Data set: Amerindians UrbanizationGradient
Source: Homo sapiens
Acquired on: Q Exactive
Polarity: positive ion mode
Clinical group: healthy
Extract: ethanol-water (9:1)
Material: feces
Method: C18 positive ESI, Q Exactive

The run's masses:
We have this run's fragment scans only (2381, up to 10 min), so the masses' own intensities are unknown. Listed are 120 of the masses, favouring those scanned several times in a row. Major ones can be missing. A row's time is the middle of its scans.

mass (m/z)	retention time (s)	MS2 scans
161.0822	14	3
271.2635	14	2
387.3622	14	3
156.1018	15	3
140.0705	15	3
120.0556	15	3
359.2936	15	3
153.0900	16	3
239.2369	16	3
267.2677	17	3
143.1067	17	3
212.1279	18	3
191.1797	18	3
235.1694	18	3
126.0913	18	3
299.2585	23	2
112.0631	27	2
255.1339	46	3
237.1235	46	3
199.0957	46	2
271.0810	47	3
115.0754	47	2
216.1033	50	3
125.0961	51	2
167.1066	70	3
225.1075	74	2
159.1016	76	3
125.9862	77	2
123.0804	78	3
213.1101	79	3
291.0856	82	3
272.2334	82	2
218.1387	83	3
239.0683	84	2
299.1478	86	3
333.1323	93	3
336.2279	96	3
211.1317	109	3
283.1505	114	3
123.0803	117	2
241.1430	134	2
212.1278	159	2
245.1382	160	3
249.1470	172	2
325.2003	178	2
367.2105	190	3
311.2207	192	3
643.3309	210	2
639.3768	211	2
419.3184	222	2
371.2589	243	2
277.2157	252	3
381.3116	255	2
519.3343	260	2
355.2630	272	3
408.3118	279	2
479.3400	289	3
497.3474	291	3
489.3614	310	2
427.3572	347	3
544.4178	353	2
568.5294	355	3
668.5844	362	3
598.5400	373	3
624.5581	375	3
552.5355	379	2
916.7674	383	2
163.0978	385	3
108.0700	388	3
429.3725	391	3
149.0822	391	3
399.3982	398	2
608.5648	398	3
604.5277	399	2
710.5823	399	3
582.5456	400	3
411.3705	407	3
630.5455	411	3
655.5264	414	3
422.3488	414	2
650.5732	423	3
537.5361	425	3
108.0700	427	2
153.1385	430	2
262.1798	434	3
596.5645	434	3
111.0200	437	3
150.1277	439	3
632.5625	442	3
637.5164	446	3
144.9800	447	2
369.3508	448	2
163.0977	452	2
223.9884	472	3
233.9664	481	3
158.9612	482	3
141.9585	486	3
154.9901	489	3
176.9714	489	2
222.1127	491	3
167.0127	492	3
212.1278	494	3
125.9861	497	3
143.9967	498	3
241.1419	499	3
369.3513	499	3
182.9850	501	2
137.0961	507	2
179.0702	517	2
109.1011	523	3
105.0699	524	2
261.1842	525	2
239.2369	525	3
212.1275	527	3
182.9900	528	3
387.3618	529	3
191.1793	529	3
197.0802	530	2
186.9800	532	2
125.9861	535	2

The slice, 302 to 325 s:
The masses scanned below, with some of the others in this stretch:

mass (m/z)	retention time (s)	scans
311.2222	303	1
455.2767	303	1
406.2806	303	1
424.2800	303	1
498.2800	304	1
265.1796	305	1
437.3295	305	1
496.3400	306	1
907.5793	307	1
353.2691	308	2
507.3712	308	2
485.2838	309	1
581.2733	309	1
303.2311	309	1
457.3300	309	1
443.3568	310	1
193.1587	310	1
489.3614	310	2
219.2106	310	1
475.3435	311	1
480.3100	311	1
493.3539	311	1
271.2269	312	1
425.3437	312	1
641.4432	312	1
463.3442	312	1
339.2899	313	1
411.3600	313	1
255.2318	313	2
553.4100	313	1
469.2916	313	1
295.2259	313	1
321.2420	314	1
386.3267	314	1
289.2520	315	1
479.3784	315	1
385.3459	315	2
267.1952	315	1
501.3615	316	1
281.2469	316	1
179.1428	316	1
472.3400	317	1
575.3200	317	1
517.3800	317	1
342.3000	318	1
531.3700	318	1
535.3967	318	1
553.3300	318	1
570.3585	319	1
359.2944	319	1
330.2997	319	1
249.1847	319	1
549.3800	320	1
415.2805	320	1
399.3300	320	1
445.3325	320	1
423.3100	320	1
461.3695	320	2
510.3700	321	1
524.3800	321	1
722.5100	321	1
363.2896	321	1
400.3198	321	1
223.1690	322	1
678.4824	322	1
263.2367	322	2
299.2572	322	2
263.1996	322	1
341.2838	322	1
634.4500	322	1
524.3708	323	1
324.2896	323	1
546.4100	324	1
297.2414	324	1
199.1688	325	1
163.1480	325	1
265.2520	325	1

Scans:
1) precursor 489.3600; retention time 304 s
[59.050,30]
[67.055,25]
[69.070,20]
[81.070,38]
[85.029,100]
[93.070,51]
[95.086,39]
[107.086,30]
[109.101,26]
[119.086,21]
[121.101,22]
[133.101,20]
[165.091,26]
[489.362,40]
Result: Composition C30H49O5+; not identified further.
Peak formulas, by exact mass:
  489.362 C30H49O5+ precursor
  165.091 C10H13O2+
  119.086 C9H11+
  109.101 C8H13+
  107.086 C8H11+
  95.086 C7H11+
  93.070 C7H9+
  85.029 C4H5O2+
  81.070 C6H9+
  69.070 C5H9+
  67.055 C5H7+
  59.050 C3H7O+

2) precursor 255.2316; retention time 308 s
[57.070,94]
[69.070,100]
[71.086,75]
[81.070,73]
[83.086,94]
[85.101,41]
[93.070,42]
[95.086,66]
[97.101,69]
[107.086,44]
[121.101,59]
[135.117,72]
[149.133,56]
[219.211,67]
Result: Composition C16H31O2+; not identified further. Likely class: Fatty Acyls.
Peak formulas, by exact mass:
  219.211 C16H27+ loss of 2 H2O
  107.086 C8H11+
  97.101 C7H13+
  95.086 C7H11+
  93.070 C7H9+
  85.101 C6H13+
  83.086 C6H11+
  81.070 C6H9+
  71.086 C5H11+
  69.070 C5H9+
  57.070 C4H9+

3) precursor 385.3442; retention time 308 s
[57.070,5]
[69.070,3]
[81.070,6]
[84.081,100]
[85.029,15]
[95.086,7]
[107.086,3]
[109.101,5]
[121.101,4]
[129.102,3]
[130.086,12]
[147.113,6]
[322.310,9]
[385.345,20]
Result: Ion C22H45N2O3+, likely [M+H]+ of C22H44N2O3; structure open. Likely class: Carboxylic acids and derivatives.
Candidates for C22H44N2O3 [M+H]+, with the chance of each:
  2-amino-6-(hexadecanoylamino)hexanoic acid, CCCCCCCCCCCCCCCC(=O)NCCCCC(N)C(=O)O: 18%
  Lys-C16:0, CCCCCCCCCCCCCCCC(=O)NC(CCCCN)C(=O)O: 12%
  other: 70%
Peak formulas, by exact mass:
  385.345 C22H45N2O3+ precursor
  322.310 C21H40NO+ loss of CH5NO2
  147.113 C6H15N2O2+
  130.086 C6H12NO2+
  109.101 C8H13+
  95.086 C7H11+
  85.029 C4H5O2+
  84.081 C5H10N+
  81.070 C6H9+
  57.070 C4H9+

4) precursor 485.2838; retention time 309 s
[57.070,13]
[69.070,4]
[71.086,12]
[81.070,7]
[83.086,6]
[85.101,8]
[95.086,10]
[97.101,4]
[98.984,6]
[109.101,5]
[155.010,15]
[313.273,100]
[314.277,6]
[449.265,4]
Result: Tentative: LPG 16:0 (C22H45O9P, [M+H]+). (lysophosphatidylglycerol).
Peak formulas, by exact mass:
  449.265 C22H42O7P+ loss of 2 H2O
  313.273 C19H37O3+
  155.010 C3H8O5P+
  109.101 C8H13+

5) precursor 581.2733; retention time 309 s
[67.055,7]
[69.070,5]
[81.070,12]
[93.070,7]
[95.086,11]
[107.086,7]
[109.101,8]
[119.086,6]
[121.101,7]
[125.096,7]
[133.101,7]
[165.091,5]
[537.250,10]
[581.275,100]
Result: By mass alone: 119.086 C9H11+, 109.101 C8H13+, 107.086 C8H11+, 95.086 C7H11+, 93.070 C7H9+, 81.070 C6H9+, 69.070 C5H9+, 67.055 C5H7+. Ranked ion formulas (unconfirmed): C33H41O9+, score 0.27. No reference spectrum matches.

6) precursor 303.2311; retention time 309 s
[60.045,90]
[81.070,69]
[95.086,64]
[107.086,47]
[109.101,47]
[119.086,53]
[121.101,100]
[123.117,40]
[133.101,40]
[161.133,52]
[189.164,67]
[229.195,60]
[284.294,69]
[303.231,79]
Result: Composition C20H31O2+; not identified further.
Peak formulas, by exact mass:
  303.231 C20H31O2+ precursor
  229.195 C17H25+ loss of C3H6O2
  189.164 C14H21+
  161.133 C12H17+
  123.117 C9H15+
  119.086 C9H11+
  109.101 C8H13+
  107.086 C8H11+
  95.086 C7H11+
  81.070 C6H9+

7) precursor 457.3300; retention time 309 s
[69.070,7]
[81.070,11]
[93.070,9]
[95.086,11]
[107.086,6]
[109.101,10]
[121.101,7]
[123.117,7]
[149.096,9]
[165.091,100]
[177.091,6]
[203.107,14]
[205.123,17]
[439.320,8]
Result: Composition C29H45O4+; not identified further. Likely class: Prenol lipids.
Peak formulas, by exact mass:
  439.320 C29H43O3+ loss of H2O
  205.123 C13H17O2+
  203.107 C13H15O2+
  177.091 C11H13O2+
  165.091 C10H13O2+
  149.096 C10H13O+
  123.117 C9H15+
  109.101 C8H13+
  107.086 C8H11+
  95.086 C7H11+
  93.070 C7H9+
  81.070 C6H9+
  69.070 C5H9+

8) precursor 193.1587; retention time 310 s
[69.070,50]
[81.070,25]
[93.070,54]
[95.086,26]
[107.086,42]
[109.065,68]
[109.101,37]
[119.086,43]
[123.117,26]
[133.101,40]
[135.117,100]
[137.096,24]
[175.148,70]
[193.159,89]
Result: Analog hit: 12-Hydroxy lauric acid | O=C(O)CCCCCCCCCCCO | [M+H-2H2O]+ | delta +12.0000 | +C. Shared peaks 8, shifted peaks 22. Ion formula C13H21O+. The scaffold is a hypothesis.
Peak formulas, by exact mass:
  193.159 C13H21O+ precursor
  175.148 C13H19+ loss of H2O
  137.096 C9H13O+ loss of C4H8
  123.117 C9H15+ loss of C4H6O
  119.086 C9H11+ loss of C4H10O
  109.101 C8H13+ loss of C5H8O
  109.065 C7H9O+ loss of C6H12
  107.086 C8H11+ loss of C5H10O
  95.086 C7H11+ loss of C6H10O
  93.070 C7H9+
  81.070 C6H9+
  69.070 C5H9+

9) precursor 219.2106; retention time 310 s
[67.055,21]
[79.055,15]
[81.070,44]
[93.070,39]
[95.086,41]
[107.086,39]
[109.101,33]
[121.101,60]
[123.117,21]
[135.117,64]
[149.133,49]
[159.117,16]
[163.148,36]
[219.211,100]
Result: Composition C16H27+; not identified further.
Peak formulas, by exact mass:
  219.211 C16H27+ precursor
  163.148 C12H19+ loss of C4H8
  149.133 C11H17+ loss of C5H10
  123.117 C9H15+ loss of C7H12
  109.101 C8H13+
  107.086 C8H11+
  95.086 C7H11+
  93.070 C7H9+
  81.070 C6H9+
  79.055 C6H7+
  67.055 C5H7+

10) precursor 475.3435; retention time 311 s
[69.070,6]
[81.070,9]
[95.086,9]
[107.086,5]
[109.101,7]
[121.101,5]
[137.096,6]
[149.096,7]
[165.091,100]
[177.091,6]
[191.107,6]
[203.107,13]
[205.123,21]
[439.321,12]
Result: Composition C29H47O5+; not identified further. Likely class: Prenol lipids.
Peak formulas, by exact mass:
  439.321 C29H43O3+ loss of 2 H2O
  205.123 C13H17O2+
  203.107 C13H15O2+
  191.107 C12H15O2+
  177.091 C11H13O2+
  165.091 C10H13O2+
  149.096 C10H13O+
  137.096 C9H13O+
  109.101 C8H13+
  107.086 C8H11+
  95.086 C7H11+
  81.070 C6H9+
  69.070 C5H9+

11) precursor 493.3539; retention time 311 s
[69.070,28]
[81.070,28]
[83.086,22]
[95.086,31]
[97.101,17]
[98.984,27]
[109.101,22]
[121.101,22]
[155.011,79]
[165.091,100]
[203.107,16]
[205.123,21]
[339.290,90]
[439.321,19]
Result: Ion C29H49O6+, likely [M+H]+ of C29H48O6; structure open.
Peak formulas, by exact mass:
  439.321 C29H43O3+ loss of 3 H2O
  339.290 C21H39O3+
  205.123 C13H17O2+
  203.107 C13H15O2+
  165.091 C10H13O2+
  109.101 C8H13+
  97.101 C7H13+
  95.086 C7H11+
  83.086 C6H11+
  81.070 C6H9+
  69.070 C5H9+

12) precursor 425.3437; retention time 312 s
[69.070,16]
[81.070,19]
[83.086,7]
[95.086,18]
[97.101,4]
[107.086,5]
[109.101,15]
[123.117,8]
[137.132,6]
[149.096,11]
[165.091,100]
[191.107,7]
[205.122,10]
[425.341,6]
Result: Tentatively alpha-Tocotrienol, CC(C)=CCCC(C)=CCCC(C)=CCCC1(C)CCc2c(C)c(O)c(C)c(C)c2O1 (C29H44O2, [M+H]+). Likely class: Prenol lipids.
Candidates for C29H44O2 [M+H]+, with the chance of each:
  alpha-Tocotrienol, CC(C)=CCCC(C)=CCCC(C)=CCCC1(C)CCc2c(C)c(O)c(C)c(C)c2O1: 67%
  C=CC(=C(C)CCC=C(C)CCCC(C)C)C1(C)CCc2c(C)c(O)c(C)c(C)c2O1: 3%
  other: 30%
Peak formulas, by exact mass:
  425.341 C29H45O2+ precursor
  205.122 C13H17O2+
  191.107 C12H15O2+
  165.091 C10H13O2+
  149.096 C10H13O+
  137.132 C10H17+
  123.117 C9H15+
  109.101 C8H13+
  107.086 C8H11+
  97.101 C7H13+
  95.086 C7H11+
  83.086 C6H11+
  81.070 C6H9+
  69.070 C5H9+

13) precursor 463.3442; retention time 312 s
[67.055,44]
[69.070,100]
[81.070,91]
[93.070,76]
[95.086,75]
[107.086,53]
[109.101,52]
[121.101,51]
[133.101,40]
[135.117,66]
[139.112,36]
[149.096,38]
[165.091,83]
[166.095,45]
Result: Composition C28H47O5+; not identified further.
Peak formulas, by exact mass:
  165.091 C10H13O2+
  149.096 C10H13O+
  139.112 C9H15O+
  109.101 C8H13+
  107.086 C8H11+
  95.086 C7H11+
  93.070 C7H9+
  81.070 C6H9+
  69.070 C5H9+
  67.055 C5H7+

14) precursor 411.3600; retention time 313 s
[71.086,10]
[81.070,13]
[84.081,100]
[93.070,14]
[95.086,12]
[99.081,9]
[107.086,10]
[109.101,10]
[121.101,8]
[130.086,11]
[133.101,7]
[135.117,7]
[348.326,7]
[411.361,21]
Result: Tentatively the lipid FA 18:1 amide of lysine (C24H46N2O3, [M+H]+).
Peak formulas, by exact mass:
  411.361 C24H47N2O3+ precursor
  348.326 C23H42NO+ loss of CH5NO2
  130.086 C6H12NO2+
  109.101 C8H13+
  107.086 C8H11+
  99.081 C6H11O+
  95.086 C7H11+
  93.070 C7H9+
  84.081 C5H10N+
  81.070 C6H9+
  71.086 C5H11+

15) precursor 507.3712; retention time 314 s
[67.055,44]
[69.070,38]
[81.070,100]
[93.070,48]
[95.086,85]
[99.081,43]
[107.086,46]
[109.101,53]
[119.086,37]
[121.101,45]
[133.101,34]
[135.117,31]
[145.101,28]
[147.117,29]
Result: Composition C30H51O6+; not identified further.
Peak formulas, by exact mass:
  147.117 C11H15+
  145.101 C11H13+
  119.086 C9H11+
  109.101 C8H13+
  107.086 C8H11+
  99.081 C6H11O+
  95.086 C7H11+
  93.070 C7H9+
  81.070 C6H9+
  69.070 C5H9+
  67.055 C5H7+

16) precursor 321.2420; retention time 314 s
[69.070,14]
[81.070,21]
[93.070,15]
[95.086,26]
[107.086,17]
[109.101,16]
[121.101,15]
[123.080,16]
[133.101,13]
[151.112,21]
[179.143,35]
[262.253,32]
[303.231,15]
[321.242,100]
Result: Composition C20H33O3+; not identified further.
Peak formulas, by exact mass:
  321.242 C20H33O3+ precursor
  303.231 C20H31O2+ loss of H2O
  179.143 C12H19O+
  151.112 C10H15O+
  123.080 C8H11O+
  109.101 C8H13+
  107.086 C8H11+
  95.086 C7H11+
  93.070 C7H9+
  81.070 C6H9+
  69.070 C5H9+

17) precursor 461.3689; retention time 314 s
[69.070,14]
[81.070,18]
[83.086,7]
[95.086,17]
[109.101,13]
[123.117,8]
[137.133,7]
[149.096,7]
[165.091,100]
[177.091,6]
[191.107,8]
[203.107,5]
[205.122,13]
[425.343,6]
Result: By mass alone: 137.133 C10H17+, 123.117 C9H15+, 109.101 C8H13+, 95.086 C7H11+, 83.086 C6H11+, 81.070 C6H9+, 69.070 C5H9+. Ranked ion formulas (unconfirmed): C23H49N4O5+, score 0.19. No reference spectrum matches.

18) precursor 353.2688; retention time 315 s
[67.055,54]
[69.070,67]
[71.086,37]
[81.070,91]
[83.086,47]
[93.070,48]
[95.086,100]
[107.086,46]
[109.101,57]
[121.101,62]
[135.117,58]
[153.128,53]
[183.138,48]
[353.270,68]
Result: Composition C21H37O4+; not identified further.
Peak formulas, by exact mass:
  353.270 C21H37O4+ precursor
  183.138 C11H19O2+
  153.128 C10H17O+
  109.101 C8H13+
  107.086 C8H11+
  95.086 C7H11+
  93.070 C7H9+
  83.086 C6H11+
  81.070 C6H9+
  71.086 C5H11+
  69.070 C5H9+
  67.055 C5H7+

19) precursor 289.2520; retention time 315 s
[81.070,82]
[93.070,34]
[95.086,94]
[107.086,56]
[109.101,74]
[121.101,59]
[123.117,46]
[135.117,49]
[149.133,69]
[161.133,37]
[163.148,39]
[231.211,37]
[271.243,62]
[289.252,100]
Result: Composition C20H33O+; not identified further.
Peak formulas, by exact mass:
  289.252 C20H33O+ precursor
  271.243 C20H31+ loss of H2O
  231.211 C17H27+ loss of C3H6O
  163.148 C12H19+
  161.133 C12H17+
  149.133 C11H17+
  123.117 C9H15+
  109.101 C8H13+
  107.086 C8H11+
  95.086 C7H11+
  93.070 C7H9+
  81.070 C6H9+

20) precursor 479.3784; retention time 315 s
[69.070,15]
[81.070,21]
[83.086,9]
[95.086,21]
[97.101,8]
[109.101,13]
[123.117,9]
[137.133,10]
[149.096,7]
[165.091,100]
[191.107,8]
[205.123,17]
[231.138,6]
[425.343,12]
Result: By mass alone: 137.133 C10H17+, 123.117 C9H15+, 109.101 C8H13+, 97.101 C7H13+, 95.086 C7H11+, 83.086 C6H11+, 81.070 C6H9+, 69.070 C5H9+. No confident formula. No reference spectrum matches.

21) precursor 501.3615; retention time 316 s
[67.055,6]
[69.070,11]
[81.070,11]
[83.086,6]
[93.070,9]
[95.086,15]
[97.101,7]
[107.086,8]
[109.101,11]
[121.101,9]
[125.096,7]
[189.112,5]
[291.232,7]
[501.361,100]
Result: By mass alone: 109.101 C8H13+, 107.086 C8H11+, 97.101 C7H13+, 95.086 C7H11+, 93.070 C7H9+, 83.086 C6H11+, 81.070 C6H9+, 69.070 C5H9+, 67.055 C5H7+. Ranked ion formulas (unconfirmed): C28H53O5S+, score 0.19. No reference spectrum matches.

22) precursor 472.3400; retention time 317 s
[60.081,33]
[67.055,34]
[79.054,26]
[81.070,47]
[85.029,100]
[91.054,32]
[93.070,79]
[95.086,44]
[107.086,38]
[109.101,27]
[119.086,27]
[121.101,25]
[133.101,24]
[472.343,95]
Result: Composition C29H46NO4+; not identified further. Likely class: Fatty Acyls.
Peak formulas, by exact mass:
  472.343 C29H46NO4+ precursor
  119.086 C9H11+
  109.101 C8H13+
  107.086 C8H11+
  95.086 C7H11+
  93.070 C7H9+
  91.054 C7H7+
  85.029 C4H5O2+
  81.070 C6H9+
  79.054 C6H7+
  67.055 C5H7+
  60.081 C3H10N+

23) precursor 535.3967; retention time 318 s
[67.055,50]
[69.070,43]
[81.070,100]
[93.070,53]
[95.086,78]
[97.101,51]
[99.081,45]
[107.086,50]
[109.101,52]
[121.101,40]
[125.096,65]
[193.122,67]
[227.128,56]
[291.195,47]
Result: Ion C32H55O6+, likely [M+H]+ of C32H54O6; structure open.
Candidates for C32H54O6 [M+H]+, with the chance of each:
  C=CC=CC(C)C1OC(=O)CCC=CC(C)C(O)CC(O)C=CC(C)C(O)C(C)CC(C)CCC(O)C1C: 21%
  C=CC=CC(C)C(O)C(C)C1CCC(C)CC(C)C(O)C(C)C=CC(O)CC(O)C(C)C=CCCC(=O)O1: 3%
  other: 76%
Peak formulas, by exact mass:
  291.195 C18H27O3+
  227.128 C12H19O4+
  193.122 C12H17O2+
  125.096 C8H13O+
  109.101 C8H13+
  107.086 C8H11+
  99.081 C6H11O+
  97.101 C7H13+
  95.086 C7H11+
  93.070 C7H9+
  81.070 C6H9+
  69.070 C5H9+
  67.055 C5H7+

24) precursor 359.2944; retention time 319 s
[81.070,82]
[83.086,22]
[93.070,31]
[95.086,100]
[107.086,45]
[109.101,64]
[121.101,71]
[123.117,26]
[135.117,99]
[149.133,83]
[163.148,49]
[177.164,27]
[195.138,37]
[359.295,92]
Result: Composition C24H39O2+; not identified further. Likely class: Steroids and steroid derivatives.
Peak formulas, by exact mass:
  359.295 C24H39O2+ precursor
  195.138 C12H19O2+
  177.164 C13H21+
  163.148 C12H19+
  149.133 C11H17+
  123.117 C9H15+
  109.101 C8H13+
  107.086 C8H11+
  95.086 C7H11+
  93.070 C7H9+
  83.086 C6H11+
  81.070 C6H9+

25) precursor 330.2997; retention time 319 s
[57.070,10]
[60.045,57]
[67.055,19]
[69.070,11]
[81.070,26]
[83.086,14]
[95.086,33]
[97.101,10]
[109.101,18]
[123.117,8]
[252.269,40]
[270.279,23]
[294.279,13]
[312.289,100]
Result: Ion C19H40NO3+, likely [M+H]+ of C19H39NO3; structure open. Likely class: Sphingolipids.
Peak formulas, by exact mass:
  312.289 C19H38NO2+ loss of H2O
  294.279 C19H36NO+ loss of 2 H2O
  270.279 C17H36NO+ loss of C2H4O2
  252.269 C17H34N+ loss of C2H6O3
  123.117 C9H15+
  109.101 C8H13+
  97.101 C7H13+
  95.086 C7H11+
  83.086 C6H11+
  81.070 C6H9+
  69.070 C5H9+
  67.055 C5H7+
  60.045 C2H6NO+
  57.070 C4H9+

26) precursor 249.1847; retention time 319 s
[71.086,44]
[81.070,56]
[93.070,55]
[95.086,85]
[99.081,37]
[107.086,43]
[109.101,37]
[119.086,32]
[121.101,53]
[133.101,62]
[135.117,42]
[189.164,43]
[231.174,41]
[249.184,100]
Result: Level 3: related to FA 20:4, with -C4H8 (-56.0626 Da). (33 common, 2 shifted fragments) That gives C16H24O2 ([M+H]+). Likely change: C4H8 fewer (shorter chain). The link is tentative.
Peak formulas, by exact mass:
  249.184 C16H25O2+ precursor
  231.174 C16H23O+ loss of H2O
  189.164 C14H21+ loss of C2H4O2
  119.086 C9H11+
  109.101 C8H13+
  107.086 C8H11+
  99.081 C6H11O+
  95.086 C7H11+
  93.070 C7H9+
  81.070 C6H9+
  71.086 C5H11+

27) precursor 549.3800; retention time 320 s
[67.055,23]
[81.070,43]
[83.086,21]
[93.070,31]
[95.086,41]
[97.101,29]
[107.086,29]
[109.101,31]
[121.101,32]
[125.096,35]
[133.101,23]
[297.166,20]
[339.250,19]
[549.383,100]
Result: Composition C32H53O7+; not identified further. This ion alone may not settle the call.
Peak formulas, by exact mass:
  549.383 C32H53O7+ precursor
  125.096 C8H13O+
  109.101 C8H13+
  107.086 C8H11+
  97.101 C7H13+
  95.086 C7H11+
  93.070 C7H9+
  83.086 C6H11+
  81.070 C6H9+
  67.055 C5H7+

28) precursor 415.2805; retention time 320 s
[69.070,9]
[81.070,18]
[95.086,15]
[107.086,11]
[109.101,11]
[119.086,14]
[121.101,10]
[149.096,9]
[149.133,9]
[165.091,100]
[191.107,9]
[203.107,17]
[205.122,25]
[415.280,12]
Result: Ion C26H39O4+, likely [M+H]+ of C26H38O4; structure open.
Candidates for C26H38O4 [M+H]+, with the chance of each:
  11'-Carboxy-alpha-tocotrienol, CC(=CCCC1(C)CCc2c(C)c(O)c(C)c(C)c2O1)CCC=C(C)CCC(=O)O: 48%
  other: 52%
Peak formulas, by exact mass:
  415.280 C26H39O4+ precursor
  205.122 C13H17O2+
  203.107 C13H15O2+
  191.107 C12H15O2+
  165.091 C10H13O2+
  149.133 C11H17+
  149.096 C10H13O+
  119.086 C9H11+
  109.101 C8H13+
  107.086 C8H11+
  95.086 C7H11+
  81.070 C6H9+
  69.070 C5H9+

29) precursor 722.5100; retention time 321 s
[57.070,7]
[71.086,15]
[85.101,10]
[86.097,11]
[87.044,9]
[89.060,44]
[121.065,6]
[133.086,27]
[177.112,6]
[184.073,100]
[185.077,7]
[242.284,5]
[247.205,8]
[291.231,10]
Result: Level 4: C41H73NO7P+.
Peak formulas, by exact mass:
  291.231 C19H31O2+
  247.205 C17H27O+
  242.284 C16H36N+
  184.073 C5H15NO4P+
  121.065 C8H9O+
  87.044 C4H7O2+
  86.097 C5H12N+
  85.101 C6H13+
  71.086 C5H11+
  57.070 C4H9+

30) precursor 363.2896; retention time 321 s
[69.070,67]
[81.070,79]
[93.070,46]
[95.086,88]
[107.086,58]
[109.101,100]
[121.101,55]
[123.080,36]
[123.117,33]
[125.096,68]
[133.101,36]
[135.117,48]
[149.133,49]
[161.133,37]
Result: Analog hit: FA 18:4 ethyl ester | [M+H]+ | delta +58.0419 | +C3H6O. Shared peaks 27, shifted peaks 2. Likely C23H38O3, observed as [M+H]+. Treat the relationship as a lead only.
Peak formulas, by exact mass:
  161.133 C12H17+
  149.133 C11H17+
  125.096 C8H13O+
  123.117 C9H15+
  123.080 C8H11O+
  109.101 C8H13+
  107.086 C8H11+
  95.086 C7H11+
  93.070 C7H9+
  81.070 C6H9+
  69.070 C5H9+

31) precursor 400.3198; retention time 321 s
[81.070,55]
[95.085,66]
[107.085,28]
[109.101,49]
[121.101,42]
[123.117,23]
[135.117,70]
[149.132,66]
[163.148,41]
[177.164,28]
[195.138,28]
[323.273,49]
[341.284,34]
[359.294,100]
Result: Composition C26H42NO2+; not identified further. Likely class: Steroids and steroid derivatives.
Peak formulas, by exact mass:
  359.294 C24H39O2+ loss of C2H3N
  341.284 C24H37O+ loss of C2H5NO
  323.273 C24H35+ loss of C2H7NO2
  195.138 C12H19O2+
  177.164 C13H21+
  163.148 C12H19+
  149.132 C11H17+
  123.117 C9H15+
  109.101 C8H13+
  107.085 C8H11+
  95.085 C7H11+
  81.070 C6H9+

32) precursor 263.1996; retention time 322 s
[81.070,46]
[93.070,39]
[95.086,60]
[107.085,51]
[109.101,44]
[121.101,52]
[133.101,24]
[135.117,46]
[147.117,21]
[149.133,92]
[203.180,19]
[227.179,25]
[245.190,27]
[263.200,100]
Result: Composition C17H27O2+; not identified further.
Peak formulas, by exact mass:
  263.200 C17H27O2+ precursor
  245.190 C17H25O+ loss of H2O
  227.179 C17H23+ loss of 2 H2O
  203.180 C15H23+ loss of C2H4O2
  149.133 C11H17+
  147.117 C11H15+
  109.101 C8H13+
  107.085 C8H11+
  95.086 C7H11+
  93.070 C7H9+
  81.070 C6H9+

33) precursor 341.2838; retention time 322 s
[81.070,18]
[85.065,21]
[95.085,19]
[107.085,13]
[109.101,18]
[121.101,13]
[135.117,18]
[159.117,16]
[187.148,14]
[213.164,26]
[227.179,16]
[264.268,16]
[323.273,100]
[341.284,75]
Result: Composition C24H37O+; not identified further. Likely class: Steroids and steroid derivatives.
Peak formulas, by exact mass:
  341.284 C24H37O+ precursor
  323.273 C24H35+ loss of H2O
  227.179 C17H23+
  213.164 C16H21+
  187.148 C14H19+
  159.117 C12H15+
  109.101 C8H13+
  107.085 C8H11+
  95.085 C7H11+
  85.065 C5H9O+
  81.070 C6H9+

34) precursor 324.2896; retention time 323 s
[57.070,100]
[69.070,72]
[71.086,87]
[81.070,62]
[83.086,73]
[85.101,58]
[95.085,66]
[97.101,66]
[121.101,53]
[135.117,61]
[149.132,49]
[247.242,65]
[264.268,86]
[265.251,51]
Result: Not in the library, but it fragments like FA 18:1 amide offset by +42.0106 = +C2H2O. 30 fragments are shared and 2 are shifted. That gives C20H37NO2 ([M+H]+). Suggests an acetyl group added. The scaffold is a hypothesis.
Peak formulas, by exact mass:
  265.251 C18H33O+ loss of C2H5NO
  247.242 C18H31+ loss of C2H7NO2
  149.132 C11H17+
  97.101 C7H13+
  95.085 C7H11+
  85.101 C6H13+
  83.086 C6H11+
  81.070 C6H9+
  71.086 C5H11+
  69.070 C5H9+
  57.070 C4H9+

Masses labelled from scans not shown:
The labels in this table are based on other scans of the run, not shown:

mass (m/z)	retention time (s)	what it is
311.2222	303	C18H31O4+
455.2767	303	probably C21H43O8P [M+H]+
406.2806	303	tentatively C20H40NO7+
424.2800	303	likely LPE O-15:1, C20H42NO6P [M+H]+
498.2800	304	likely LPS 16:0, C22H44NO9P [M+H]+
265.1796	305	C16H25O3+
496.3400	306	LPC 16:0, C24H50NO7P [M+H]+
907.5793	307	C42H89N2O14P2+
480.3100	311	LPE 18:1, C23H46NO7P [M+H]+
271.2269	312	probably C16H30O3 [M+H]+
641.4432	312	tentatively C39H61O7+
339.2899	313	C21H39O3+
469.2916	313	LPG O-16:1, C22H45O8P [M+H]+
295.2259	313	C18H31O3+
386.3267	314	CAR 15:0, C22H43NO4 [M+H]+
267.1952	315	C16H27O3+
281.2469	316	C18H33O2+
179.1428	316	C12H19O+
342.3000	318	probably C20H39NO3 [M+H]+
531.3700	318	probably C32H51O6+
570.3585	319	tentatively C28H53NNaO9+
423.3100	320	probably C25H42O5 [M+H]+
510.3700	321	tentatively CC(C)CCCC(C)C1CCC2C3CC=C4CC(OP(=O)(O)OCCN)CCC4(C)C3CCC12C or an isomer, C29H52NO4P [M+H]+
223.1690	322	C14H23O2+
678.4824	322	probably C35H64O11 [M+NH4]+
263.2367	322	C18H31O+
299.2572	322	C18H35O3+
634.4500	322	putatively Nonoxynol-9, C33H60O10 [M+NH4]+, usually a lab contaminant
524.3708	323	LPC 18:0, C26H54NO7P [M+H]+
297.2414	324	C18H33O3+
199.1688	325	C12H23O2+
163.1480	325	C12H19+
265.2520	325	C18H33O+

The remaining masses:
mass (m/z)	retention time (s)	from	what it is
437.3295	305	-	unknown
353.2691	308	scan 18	C21H37O4+
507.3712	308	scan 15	C30H51O6+
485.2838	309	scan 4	tentatively LPG 16:0 or an isomer, C22H45O9P [M+H]+
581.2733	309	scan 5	unknown
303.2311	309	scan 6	C20H31O2+
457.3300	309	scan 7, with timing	probably [M+H-2H2O]+ of the molecule that gives 493.3539 (C29H48O6)
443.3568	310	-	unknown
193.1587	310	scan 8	C13H21O+
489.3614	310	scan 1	C30H49O5+
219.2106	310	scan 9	C16H27+
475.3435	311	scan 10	C29H47O5+
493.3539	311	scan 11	probably C29H48O6 [M+H]+
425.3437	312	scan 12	tentatively alpha-Tocotrienol, C29H44O2 [M+H]+
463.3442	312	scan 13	C28H47O5+
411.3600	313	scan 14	tentatively FA 18:1 amide of lysine, C24H46N2O3 [M+H]+
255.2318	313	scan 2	C16H31O2+
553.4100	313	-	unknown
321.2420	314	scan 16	C20H33O3+
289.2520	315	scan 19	C20H33O+
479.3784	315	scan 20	unknown
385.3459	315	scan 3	probably C22H44N2O3 [M+H]+
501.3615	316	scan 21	unknown
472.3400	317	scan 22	C29H46NO4+
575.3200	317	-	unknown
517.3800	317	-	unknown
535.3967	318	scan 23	probably C32H54O6 [M+H]+
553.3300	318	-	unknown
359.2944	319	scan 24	C24H39O2+
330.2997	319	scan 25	probably C19H39NO3 [M+H]+
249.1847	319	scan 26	probably C16H24O2 [M+H]+
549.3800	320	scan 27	probably C32H53O7+
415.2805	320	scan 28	probably C26H38O4 [M+H]+
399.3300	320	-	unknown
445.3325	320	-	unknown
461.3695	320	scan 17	unknown
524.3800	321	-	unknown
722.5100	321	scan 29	C41H73NO7P+
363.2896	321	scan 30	probably C23H38O3 [M+H]+
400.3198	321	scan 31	C26H42NO2+
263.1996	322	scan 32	C17H27O2+
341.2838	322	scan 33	C24H37O+
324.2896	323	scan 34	probably C20H37NO2 [M+H]+
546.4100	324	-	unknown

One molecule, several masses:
- At 311 s, 2 masses probably come from one molecule, C29H48O6: 493.3539 [M+H]+ and 457.3300 [M+H-2H2O]+.